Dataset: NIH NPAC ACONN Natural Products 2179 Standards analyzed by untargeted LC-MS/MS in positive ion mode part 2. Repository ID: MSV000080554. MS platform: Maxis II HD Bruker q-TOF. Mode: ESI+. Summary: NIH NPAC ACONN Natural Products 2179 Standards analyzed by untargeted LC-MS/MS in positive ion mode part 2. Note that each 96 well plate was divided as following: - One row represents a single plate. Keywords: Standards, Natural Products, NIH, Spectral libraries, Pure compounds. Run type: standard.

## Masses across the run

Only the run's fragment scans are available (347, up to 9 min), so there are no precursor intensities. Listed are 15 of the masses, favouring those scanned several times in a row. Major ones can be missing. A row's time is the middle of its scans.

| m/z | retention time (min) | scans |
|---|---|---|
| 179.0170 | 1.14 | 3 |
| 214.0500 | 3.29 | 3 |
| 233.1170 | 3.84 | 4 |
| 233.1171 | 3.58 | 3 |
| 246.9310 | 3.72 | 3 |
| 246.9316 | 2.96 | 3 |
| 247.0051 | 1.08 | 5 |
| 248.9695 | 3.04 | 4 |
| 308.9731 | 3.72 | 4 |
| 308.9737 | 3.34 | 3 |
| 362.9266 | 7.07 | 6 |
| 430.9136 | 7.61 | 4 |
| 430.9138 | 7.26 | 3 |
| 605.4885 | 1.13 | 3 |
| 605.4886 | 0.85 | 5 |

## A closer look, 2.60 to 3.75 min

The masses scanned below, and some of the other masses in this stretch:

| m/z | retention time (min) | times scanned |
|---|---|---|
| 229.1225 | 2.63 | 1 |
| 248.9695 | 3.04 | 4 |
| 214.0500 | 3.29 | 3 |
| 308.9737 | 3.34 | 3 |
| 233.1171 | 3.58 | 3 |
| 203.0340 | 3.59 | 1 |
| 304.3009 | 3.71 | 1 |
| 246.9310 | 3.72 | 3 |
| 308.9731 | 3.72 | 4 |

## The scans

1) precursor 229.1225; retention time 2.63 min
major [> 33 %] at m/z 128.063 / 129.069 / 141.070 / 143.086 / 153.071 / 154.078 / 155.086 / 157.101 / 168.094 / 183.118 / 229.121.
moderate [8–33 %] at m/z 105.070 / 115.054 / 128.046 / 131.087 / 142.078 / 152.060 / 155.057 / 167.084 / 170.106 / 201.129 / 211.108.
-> Composition C15H17O2+; not identified further.

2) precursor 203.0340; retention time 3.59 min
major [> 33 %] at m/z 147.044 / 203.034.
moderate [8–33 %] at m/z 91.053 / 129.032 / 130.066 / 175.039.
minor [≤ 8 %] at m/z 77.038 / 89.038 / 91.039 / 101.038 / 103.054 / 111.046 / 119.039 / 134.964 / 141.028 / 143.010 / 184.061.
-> Ion C11H7O4+, likely [M+H]+ of C11H6O4; structure open. Class: Coumarins and derivatives.
Candidates for C11H6O4 [M+H]+, with the chance of each:
  0.41 Xanthotoxol, O=c1ccc2cc3ccoc3c(O)c2o1
  0.08 Heratomol, O=c1ccc2cc(O)c3occc3c2o1
  0.03 Bergaptol, O=c1ccc2c(O)c3ccoc3cc2o1
  0.48 something else

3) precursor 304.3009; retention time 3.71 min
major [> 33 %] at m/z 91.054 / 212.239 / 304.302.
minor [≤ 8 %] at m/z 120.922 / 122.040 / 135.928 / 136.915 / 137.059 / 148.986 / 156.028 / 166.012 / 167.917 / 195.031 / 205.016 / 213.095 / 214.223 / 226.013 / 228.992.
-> Composition C21H38N+; not identified further. Class: Benzene and substituted derivatives.

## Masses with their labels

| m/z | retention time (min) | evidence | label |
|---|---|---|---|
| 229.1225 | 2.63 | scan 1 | C15H17O2+ |
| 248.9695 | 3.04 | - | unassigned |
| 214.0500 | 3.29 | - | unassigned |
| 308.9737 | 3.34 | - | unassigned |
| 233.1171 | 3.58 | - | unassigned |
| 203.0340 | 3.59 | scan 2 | probably C11H6O4 [M+H]+ |
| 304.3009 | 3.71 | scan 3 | C21H38N+ |
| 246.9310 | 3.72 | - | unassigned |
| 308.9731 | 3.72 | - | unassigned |